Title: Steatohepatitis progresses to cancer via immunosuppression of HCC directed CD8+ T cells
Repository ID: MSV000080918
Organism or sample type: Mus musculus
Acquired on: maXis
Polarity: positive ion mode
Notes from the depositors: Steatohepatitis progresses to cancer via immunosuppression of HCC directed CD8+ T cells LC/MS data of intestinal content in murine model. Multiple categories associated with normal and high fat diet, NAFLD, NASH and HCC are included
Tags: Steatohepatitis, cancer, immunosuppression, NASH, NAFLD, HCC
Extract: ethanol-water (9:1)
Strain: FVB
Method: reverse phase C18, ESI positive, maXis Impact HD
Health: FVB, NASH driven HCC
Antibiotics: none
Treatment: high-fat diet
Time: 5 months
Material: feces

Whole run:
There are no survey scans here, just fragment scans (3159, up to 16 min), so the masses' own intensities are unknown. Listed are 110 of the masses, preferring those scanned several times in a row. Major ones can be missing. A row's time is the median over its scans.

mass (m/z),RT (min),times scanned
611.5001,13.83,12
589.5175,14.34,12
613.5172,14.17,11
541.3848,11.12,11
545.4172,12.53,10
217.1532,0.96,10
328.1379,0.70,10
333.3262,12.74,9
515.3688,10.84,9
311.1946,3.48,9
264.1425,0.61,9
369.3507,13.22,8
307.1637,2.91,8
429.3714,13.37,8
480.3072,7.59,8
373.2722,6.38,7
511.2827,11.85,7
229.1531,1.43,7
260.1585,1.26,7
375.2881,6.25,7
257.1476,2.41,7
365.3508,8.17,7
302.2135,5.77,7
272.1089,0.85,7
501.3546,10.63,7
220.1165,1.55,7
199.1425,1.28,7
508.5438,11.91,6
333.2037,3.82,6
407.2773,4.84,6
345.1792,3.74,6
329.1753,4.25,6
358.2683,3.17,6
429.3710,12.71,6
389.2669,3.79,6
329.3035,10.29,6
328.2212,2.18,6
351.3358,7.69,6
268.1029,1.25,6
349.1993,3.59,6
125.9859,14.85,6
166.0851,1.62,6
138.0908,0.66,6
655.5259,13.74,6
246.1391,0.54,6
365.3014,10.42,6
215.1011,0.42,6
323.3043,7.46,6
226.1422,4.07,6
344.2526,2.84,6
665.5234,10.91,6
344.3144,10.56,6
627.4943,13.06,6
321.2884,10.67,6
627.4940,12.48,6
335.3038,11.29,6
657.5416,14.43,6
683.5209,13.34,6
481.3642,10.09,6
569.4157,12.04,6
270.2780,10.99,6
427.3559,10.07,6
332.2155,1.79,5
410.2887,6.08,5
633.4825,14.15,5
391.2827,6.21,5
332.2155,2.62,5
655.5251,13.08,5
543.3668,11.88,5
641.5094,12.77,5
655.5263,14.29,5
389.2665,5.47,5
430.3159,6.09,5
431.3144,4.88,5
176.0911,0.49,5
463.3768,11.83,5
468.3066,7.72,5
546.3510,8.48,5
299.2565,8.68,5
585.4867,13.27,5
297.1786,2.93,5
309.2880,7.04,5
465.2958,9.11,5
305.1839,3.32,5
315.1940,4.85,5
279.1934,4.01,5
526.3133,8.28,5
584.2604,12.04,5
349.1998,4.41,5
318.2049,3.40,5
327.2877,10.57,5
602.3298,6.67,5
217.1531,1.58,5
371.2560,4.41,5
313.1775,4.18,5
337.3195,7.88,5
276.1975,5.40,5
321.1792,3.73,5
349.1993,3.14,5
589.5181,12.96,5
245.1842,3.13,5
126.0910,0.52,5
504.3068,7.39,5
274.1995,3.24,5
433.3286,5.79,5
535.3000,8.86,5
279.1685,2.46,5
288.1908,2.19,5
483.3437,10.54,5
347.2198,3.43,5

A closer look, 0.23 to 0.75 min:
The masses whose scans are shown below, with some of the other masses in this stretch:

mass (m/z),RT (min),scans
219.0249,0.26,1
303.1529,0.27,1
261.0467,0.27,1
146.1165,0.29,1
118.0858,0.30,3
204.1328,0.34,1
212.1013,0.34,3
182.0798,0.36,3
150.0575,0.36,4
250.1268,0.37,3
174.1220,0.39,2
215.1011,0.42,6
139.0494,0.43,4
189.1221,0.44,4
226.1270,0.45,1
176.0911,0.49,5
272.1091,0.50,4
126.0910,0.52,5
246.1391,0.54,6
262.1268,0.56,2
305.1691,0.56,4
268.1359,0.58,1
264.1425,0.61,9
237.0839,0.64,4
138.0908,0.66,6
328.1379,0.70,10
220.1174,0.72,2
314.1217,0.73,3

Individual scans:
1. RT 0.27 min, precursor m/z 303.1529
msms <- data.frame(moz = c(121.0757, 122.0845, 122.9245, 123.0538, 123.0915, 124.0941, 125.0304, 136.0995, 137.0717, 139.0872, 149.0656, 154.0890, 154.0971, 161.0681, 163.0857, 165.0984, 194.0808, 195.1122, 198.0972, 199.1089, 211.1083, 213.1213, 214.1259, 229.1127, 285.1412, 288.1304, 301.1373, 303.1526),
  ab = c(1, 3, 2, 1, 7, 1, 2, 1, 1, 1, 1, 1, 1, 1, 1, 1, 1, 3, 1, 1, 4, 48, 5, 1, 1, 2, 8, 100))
Likely formula C13H22N2O6 ([M+H]+, ion C13H23N2O6+).
Ranked candidates for C13H22N2O6 [M+H]+:
  CC(c1cnc(CC(O)C(O)CO)cn1)C(O)C(O)CO 0.05
  Palythinol, COC1=C(NC(C)CO)CC(O)(CO)CC1=NCC(=O)O 0.03
  COC1=C(NCC(C)O)CC(O)(CO)CC1=NCC(=O)O 0.03
  something else 0.89
Assigned peaks:
  123.0915: C7H11N2+
  195.1122: C10H15N2O2+
  211.1083: C10H15N2O3+
  213.1213: C10H17N2O3+
  303.1526: precursor

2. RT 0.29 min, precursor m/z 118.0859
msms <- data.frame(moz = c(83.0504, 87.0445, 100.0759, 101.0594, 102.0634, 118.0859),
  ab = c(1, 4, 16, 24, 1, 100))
Ion formula C5H12NO2+; adduct and structure open.
Assigned peaks:
  87.0445: C4H7O2+
  100.0759: C5H10NO+
  101.0594: C5H9O2+
  118.0859: precursor

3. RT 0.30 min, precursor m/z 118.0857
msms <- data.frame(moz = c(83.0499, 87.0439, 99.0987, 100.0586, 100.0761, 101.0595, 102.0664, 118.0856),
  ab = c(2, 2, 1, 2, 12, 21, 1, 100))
Ion formula C5H12NO2+; adduct and structure open.
Assigned peaks:
  83.0499: C5H7O+
  87.0439: C4H7O2+
  100.0761: C5H10NO+
  101.0595: C5H9O2+
  118.0856: precursor

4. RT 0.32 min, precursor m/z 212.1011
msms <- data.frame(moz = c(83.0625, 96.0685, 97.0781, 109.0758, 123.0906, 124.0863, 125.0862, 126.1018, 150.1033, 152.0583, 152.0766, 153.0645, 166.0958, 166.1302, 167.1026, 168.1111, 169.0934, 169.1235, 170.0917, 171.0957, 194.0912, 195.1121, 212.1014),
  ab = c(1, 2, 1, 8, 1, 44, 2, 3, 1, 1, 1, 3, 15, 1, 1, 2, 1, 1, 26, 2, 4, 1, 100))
C9H13N3O3, [M+H]+: N-Acetyl-3-methylhistidine or an isomer (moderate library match). CC(=O)NC(Cc1cncn1C)C(=O)O. Compound class: Organic acids and derivatives / Carboxylic acids and derivatives.
Assigned peaks:
  109.0758: C6H9N2+
  124.0863: C6H10N3+
  126.1018: C6H12N3+
  150.1033: C8H12N3+
  153.0645: C7H9N2O2+
  166.0958: C8H12N3O+
  168.1111: C8H14N3O+
  170.0917: C7H12N3O2+
  194.0912: C9H12N3O2+
  212.1014: precursor

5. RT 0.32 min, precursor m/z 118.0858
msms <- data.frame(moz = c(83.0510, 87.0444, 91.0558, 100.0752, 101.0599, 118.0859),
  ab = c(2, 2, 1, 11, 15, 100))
Ion formula C5H12NO2+; adduct and structure open.
Assigned peaks:
  87.0444: C4H7O2+
  100.0752: C5H10NO+
  101.0599: C5H9O2+
  118.0859: precursor

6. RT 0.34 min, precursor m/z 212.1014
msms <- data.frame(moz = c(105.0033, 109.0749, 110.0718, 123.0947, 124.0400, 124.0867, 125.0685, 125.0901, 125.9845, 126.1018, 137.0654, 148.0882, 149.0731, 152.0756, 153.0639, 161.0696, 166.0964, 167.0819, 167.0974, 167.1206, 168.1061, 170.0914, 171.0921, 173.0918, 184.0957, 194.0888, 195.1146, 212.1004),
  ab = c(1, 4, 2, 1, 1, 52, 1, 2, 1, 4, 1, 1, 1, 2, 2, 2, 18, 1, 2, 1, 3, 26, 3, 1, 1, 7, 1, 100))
Level 3: C9H13N3O3 | [M+H]+ | N-Acetyl-3-methylhistidine or isomer | C(Cc1cncn1C)(NC(C)=O)C(=O)O. Compound class: Organic acids and derivatives > Carboxylic acids and derivatives.
Assigned peaks:
  109.0749: C6H9N2+
  124.0867: C6H10N3+
  126.1018: C6H12N3+
  166.0964: C8H12N3O+
  170.0914: C7H12N3O2+
  212.1004: precursor

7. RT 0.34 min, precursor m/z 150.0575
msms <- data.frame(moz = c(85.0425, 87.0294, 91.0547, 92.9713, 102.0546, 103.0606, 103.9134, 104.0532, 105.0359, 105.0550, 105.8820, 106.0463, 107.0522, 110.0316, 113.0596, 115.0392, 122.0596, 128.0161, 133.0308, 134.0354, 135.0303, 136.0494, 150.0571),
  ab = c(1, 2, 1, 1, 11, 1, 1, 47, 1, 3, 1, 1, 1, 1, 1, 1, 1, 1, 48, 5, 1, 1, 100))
[M+H]+ of C5H11NO2S: Methionine, CSCCC(N)C(=O)O. Likely class: Carboxylic acids and derivatives.
Ranked candidates for C5H11NO2S [M+H]+:
  Methionine, CSCCC(N)C(=O)O 0.91
  something else 0.09
Assigned peaks:
  102.0546: C4H8NO2+
  104.0532: C4H10NS+
  133.0308: C5H9O2S+
  150.0571: precursor

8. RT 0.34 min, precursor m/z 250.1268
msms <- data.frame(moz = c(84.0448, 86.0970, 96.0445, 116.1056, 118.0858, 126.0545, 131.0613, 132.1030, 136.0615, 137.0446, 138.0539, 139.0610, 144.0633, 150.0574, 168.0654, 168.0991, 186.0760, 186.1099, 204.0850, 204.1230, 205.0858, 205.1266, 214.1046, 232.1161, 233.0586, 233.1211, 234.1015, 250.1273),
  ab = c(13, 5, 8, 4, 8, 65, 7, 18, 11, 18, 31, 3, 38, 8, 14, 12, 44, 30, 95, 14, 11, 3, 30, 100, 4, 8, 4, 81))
Likely formula C10H19NO6 ([M+H]+, ion C10H20NO6+).
Assigned peaks:
  84.0448: C4H6NO+
  86.0970: C5H12N+
  96.0445: C5H6NO+
  116.1056: C6H14NO+
  118.0858: C5H12NO2+
  126.0545: C6H8NO2+
  137.0446: C4H9O5+
  138.0539: C7H8NO2+
  168.0654: C8H10NO3+
  186.0760: C8H12NO4+
  204.0850: C8H14NO5+
  204.1230: C9H18NO4+
  232.1161: C10H18NO5+
  250.1273: precursor

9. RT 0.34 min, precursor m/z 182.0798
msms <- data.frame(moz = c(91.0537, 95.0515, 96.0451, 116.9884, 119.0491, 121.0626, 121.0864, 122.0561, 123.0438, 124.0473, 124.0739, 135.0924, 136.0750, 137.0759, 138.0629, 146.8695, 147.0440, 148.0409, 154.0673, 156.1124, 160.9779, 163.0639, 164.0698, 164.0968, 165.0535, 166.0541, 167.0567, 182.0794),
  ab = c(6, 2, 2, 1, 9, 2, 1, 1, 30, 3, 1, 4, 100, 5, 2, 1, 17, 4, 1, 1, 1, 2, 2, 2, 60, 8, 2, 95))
Level 2: Tyrosine | C9H11NO3 | [M+H]+ | NC(Cc1ccc(O)cc1)C(=O)O. (Organic acids and derivatives > Carboxylic acids and derivatives).
Assigned peaks:
  91.0537: C7H7+
  119.0491: C8H7O+
  123.0438: C7H7O2+
  136.0750: C8H10NO+
  147.0440: C9H7O2+
  165.0535: C9H9O3+
  182.0794: precursor

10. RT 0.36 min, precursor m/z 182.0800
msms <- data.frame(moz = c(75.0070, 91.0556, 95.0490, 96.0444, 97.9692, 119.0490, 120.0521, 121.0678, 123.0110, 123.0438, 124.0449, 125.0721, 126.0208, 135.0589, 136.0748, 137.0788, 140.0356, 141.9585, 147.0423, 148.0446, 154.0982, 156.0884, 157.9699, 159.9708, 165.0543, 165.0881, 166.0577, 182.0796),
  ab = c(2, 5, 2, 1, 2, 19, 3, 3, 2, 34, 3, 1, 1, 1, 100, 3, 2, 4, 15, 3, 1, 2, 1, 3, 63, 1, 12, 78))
C9H11NO3, seen as [M+H]+. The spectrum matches Tyrosine, NC(Cc1ccc(O)cc1)C(=O)O (MSI level 2). (Organic acids and derivatives / Carboxylic acids and derivatives).
Assigned peaks:
  95.0490: C6H7O+
  119.0490: C8H7O+
  123.0438: C7H7O2+
  136.0748: C8H10NO+
  147.0423: C9H7O2+
  165.0543: C9H9O3+
  182.0796: precursor

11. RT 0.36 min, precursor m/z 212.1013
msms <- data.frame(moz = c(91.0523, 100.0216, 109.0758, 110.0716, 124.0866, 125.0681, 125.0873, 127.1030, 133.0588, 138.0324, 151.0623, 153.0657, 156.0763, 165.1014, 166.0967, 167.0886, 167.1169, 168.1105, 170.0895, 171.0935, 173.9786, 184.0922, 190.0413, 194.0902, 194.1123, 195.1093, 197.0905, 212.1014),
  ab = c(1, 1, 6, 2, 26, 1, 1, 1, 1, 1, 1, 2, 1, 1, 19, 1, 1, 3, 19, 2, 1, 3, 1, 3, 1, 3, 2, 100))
[M+H]+ of C9H13N3O3; best candidate, uncertain: N-Acetyl-3-methylhistidine, CC(=O)NC(Cc1cncn1C)C(=O)O. Likely class: Carboxylic acids and derivatives.
Ranked candidates for C9H13N3O3 [M+H]+:
  N-Acetyl-3-methylhistidine, CC(=O)NC(Cc1cncn1C)C(=O)O 0.55
  N-Acetyl-1-methyl-histidine, CC(=O)NC(Cc1cn(C)cn1)C(=O)O 0.13
  something else 0.32
Assigned peaks:
  109.0758: C6H9N2+
  110.0716: C5H8N3+
  124.0866: C6H10N3+
  153.0657: C7H9N2O2+
  156.0763: C6H10N3O2+
  166.0967: C8H12N3O+
  194.0902: C9H12N3O2+
  212.1014: precursor

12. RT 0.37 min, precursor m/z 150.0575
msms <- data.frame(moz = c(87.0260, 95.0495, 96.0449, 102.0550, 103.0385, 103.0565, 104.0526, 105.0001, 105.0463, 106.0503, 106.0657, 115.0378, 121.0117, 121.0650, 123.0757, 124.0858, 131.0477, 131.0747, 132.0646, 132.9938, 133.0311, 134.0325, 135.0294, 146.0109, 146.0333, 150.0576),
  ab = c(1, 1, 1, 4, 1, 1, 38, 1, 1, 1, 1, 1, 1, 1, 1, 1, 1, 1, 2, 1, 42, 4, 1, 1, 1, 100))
[M+H]+ of C5H11NO2S: Methionine, CSCCC(N)C(=O)O. Likely class: Carboxylic acids and derivatives.
Ranked candidates for C5H11NO2S [M+H]+:
  Methionine, CSCCC(N)C(=O)O 0.90
  something else 0.10
Assigned peaks:
  102.0550: C4H8NO2+
  104.0526: C4H10NS+
  133.0311: C5H9O2S+
  150.0576: precursor

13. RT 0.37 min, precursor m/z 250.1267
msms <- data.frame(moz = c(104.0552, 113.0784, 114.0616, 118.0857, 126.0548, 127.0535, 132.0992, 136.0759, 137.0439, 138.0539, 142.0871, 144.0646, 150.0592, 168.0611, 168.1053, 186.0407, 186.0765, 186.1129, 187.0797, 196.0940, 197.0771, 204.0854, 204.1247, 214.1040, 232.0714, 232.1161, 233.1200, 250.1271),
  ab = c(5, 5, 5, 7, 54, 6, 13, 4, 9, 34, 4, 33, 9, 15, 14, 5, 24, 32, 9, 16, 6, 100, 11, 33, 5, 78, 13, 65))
Likely formula C10H19NO6 ([M+H]+, ion C10H20NO6+).
Assigned peaks:
  118.0857: C5H12NO2+
  126.0548: C6H8NO2+
  136.0759: C8H10NO+
  137.0439: C4H9O5+
  138.0539: C7H8NO2+
  144.0646: C6H10NO3+
  186.0765: C8H12NO4+
  186.1129: C9H16NO3+
  204.0854: C8H14NO5+
  232.1161: C10H18NO5+
  250.1271: precursor

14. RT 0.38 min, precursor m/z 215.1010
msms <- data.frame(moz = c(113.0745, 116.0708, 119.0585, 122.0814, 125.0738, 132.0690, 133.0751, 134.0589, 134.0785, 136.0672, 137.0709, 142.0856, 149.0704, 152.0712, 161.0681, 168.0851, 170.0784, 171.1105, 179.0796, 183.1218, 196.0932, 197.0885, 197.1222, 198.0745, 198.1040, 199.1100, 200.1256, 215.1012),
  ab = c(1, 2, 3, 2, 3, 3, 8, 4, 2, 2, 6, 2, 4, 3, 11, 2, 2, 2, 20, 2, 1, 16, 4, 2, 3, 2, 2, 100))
Likely formula C9H14N2O4 ([M+H]+, ion C9H15N2O4+).
Ranked candidates for C9H14N2O4 [M+H]+:
  1-(5-methylpyrazin-2-yl)butane-1,2,3,4-tetrol, Cc1cnc(C(O)C(O)C(O)CO)cn1 0.08
  1-(6-methylpyrazin-2-yl)butane-1,2,3,4-tetrol, Cc1cncc(C(O)C(O)C(O)CO)n1 0.05
  OCc1nccnc1CC(O)C(O)CO (in silico) 0.03
  Cc1nccnc1C(O)C(O)C(O)CO (in silico) 0.03
  something else 0.81
Assigned peaks:
  116.0708: C5H10NO2+
  122.0814: C4H12NO3+
  133.0751: C8H9N2+
  134.0589: C8H8NO+
  137.0709: C7H9N2O+
  142.0856: C7H12NO2+
  149.0704: C8H9N2O+
  152.0712: C8H10NO2+
  179.0796: C9H11N2O2+
  198.0745: C9H12NO4+
  215.1012: precursor

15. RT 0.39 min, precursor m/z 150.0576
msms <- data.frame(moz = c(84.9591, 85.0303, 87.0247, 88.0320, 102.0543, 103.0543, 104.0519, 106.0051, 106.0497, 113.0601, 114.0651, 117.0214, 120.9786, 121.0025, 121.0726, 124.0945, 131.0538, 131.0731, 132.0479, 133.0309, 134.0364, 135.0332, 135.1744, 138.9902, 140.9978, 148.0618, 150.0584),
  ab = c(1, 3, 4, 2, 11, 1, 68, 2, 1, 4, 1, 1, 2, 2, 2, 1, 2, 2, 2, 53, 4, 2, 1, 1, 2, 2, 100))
[M+H]+ of C5H11NO2S, probably Methionine, CSCCC(N)C(=O)O. Likely class: Carboxylic acids and derivatives.
Ranked candidates for C5H11NO2S [M+H]+:
  Methionine, CSCCC(N)C(=O)O 0.90
  something else 0.10
Assigned peaks:
  87.0247: C4H7S+
  102.0543: C4H8NO2+
  104.0519: C4H10NS+
  133.0309: C5H9O2S+
  150.0584: precursor

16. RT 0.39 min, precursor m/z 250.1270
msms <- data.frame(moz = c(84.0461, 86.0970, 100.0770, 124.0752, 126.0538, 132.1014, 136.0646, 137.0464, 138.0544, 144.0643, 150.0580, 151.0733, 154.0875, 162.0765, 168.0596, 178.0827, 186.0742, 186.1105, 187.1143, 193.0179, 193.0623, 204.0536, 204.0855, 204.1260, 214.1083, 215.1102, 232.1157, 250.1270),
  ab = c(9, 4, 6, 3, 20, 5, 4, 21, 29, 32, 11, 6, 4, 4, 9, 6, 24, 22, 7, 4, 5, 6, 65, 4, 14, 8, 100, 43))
Likely formula C10H19NO6 ([M+H]+, ion C10H20NO6+).
Ranked candidates for C10H19NO6 [M+H]+:
  CCCC(=O)NC1C(O)OC(CO)C(O)C1O 0.18
  CCOC1OC(CO)C(O)C(O)C1NC(C)=O 0.05
  CC(C)C(=O)NC1C(O)OC(CO)C(O)C1O (in silico) 0.05
  something else 0.72
Assigned peaks:
  86.0970: C5H12N+
  126.0538: C6H8NO2+
  132.1014: C6H14NO2+
  138.0544: C7H8NO2+
  144.0643: C6H10NO3+
  162.0765: C6H12NO4+
  186.0742: C8H12NO4+
  186.1105: C9H16NO3+
  204.0855: C8H14NO5+
  214.1083: C10H16NO4+
  232.1157: C10H18NO5+
  250.1270: precursor

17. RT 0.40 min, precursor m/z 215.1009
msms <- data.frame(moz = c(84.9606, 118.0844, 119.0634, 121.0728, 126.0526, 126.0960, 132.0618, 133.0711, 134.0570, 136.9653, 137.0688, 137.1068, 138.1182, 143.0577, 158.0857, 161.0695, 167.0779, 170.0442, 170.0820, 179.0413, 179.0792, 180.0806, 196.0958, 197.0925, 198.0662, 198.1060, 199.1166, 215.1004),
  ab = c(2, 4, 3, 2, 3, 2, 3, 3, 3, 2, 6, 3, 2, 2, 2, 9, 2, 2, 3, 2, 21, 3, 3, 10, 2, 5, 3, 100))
Tentative composition C9H15N2O4+.

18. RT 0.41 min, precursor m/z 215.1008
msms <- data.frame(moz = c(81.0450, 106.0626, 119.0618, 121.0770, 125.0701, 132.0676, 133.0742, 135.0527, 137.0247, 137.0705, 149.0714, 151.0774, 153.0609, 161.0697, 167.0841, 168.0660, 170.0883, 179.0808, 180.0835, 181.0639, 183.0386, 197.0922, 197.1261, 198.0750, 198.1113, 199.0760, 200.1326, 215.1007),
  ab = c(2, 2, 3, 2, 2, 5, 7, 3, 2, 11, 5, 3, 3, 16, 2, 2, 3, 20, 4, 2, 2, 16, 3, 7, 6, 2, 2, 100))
Ion formula C9H15N2O4+; adduct and structure open.
Assigned peaks:
  81.0450: C4H5N2+
  125.0701: C6H9N2O+
  133.0742: C8H9N2+
  137.0705: C7H9N2O+
  149.0714: C8H9N2O+
  161.0697: C9H9N2O+
  168.0660: C8H10NO3+
  179.0808: C9H11N2O2+
  197.0922: C9H13N2O3+
  198.0750: C9H12NO4+
  215.1007: precursor

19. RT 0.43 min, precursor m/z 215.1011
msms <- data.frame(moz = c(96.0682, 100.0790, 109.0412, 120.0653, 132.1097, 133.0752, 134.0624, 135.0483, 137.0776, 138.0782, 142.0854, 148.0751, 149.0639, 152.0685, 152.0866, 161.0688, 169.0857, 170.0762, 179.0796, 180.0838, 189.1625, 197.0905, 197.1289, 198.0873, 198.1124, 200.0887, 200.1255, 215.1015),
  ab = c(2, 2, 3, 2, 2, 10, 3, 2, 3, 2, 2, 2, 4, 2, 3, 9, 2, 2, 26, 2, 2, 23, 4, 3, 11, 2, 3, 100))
Tentative composition C9H15N2O4+.
Assigned peaks:
  120.0653: C4H10NO3+
  133.0752: C8H9N2+
  142.0854: C7H12NO2+
  179.0796: C9H11N2O2+
  197.0905: C9H13N2O3+
  215.1015: precursor

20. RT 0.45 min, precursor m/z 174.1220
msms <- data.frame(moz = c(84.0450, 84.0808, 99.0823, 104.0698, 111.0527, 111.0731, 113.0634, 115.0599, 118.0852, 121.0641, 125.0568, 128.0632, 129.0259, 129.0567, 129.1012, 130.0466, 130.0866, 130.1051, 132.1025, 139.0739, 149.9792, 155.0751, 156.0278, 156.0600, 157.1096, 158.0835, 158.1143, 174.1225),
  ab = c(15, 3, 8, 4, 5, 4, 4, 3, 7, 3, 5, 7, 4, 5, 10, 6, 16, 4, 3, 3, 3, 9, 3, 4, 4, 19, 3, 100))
Losses from the precursor: CH3NO to 129.1012. Low-mass fragments fit 118.0852 C5H12NO2+, 104.0698 C4H10NO2+, 84.0808 C5H10N+.

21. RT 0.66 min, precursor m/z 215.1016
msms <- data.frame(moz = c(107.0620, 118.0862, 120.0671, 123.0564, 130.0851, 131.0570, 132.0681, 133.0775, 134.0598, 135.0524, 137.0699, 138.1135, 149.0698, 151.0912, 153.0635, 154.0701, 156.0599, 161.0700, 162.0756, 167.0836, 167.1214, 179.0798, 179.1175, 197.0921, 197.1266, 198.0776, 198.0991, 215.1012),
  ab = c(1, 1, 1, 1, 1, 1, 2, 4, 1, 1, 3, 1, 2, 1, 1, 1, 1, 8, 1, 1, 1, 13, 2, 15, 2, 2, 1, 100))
Ion formula C9H15N2O4+; adduct and structure open. Likely class: Diazines.
Assigned peaks:
  118.0862: C5H12NO2+
  130.0851: C6H12NO2+
  134.0598: C8H8NO+
  137.0699: C7H9N2O+
  149.0698: C8H9N2O+
  161.0700: C9H9N2O+
  179.0798: C9H11N2O2+
  197.0921: C9H13N2O3+
  215.1012: precursor

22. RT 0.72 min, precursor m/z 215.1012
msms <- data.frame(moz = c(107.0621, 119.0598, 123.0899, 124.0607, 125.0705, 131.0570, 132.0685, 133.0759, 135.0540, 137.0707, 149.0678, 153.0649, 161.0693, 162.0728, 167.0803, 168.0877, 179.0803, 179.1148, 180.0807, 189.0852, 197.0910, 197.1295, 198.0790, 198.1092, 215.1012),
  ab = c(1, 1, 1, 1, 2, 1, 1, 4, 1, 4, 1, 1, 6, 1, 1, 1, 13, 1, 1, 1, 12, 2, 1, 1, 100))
Likely formula C9H14N2O4 ([M+H]+, ion C9H15N2O4+).
Assigned peaks:
  119.0598: C7H7N2+
  123.0899: C7H11N2+
  124.0607: C3H10NO4+
  125.0705: C6H9N2O+
  133.0759: C8H9N2+
  135.0540: C7H7N2O+
  137.0707: C7H9N2O+
  153.0649: C7H9N2O2+
  161.0693: C9H9N2O+
  167.0803: C8H11N2O2+
  179.0803: C9H11N2O2+
  189.0852: C7H13N2O4+
  197.0910: C9H13N2O3+
  215.1012: precursor

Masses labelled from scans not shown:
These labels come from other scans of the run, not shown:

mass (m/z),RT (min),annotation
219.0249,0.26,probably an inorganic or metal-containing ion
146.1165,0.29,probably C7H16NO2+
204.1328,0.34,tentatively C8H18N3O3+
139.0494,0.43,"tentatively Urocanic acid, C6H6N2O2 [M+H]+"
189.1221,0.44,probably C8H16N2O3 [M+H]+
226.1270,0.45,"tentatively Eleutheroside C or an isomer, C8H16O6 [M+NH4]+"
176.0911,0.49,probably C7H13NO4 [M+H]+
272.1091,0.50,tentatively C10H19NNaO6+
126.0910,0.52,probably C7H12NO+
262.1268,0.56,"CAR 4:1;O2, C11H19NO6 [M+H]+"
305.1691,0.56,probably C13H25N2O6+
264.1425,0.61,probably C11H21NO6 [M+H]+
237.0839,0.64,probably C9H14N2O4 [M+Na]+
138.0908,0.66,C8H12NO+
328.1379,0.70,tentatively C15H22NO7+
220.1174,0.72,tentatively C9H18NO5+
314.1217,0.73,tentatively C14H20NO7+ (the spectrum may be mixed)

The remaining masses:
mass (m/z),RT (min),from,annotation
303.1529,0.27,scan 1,probably C13H22N2O6 [M+H]+
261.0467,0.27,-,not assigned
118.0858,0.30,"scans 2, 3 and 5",C5H12NO2+
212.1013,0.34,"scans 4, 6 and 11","tentatively N-Acetyl-3-methylhistidine or an isomer, C9H13N3O3 [M+H]+"
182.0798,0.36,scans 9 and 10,"putatively Tyrosine, C9H11NO3 [M+H]+"
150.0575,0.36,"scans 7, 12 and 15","Methionine, C5H11NO2S [M+H]+"
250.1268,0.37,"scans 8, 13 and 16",probably C10H19NO6 [M+H]+
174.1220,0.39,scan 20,not assigned
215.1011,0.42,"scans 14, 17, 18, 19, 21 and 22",probably C9H14N2O4 [M+H]+
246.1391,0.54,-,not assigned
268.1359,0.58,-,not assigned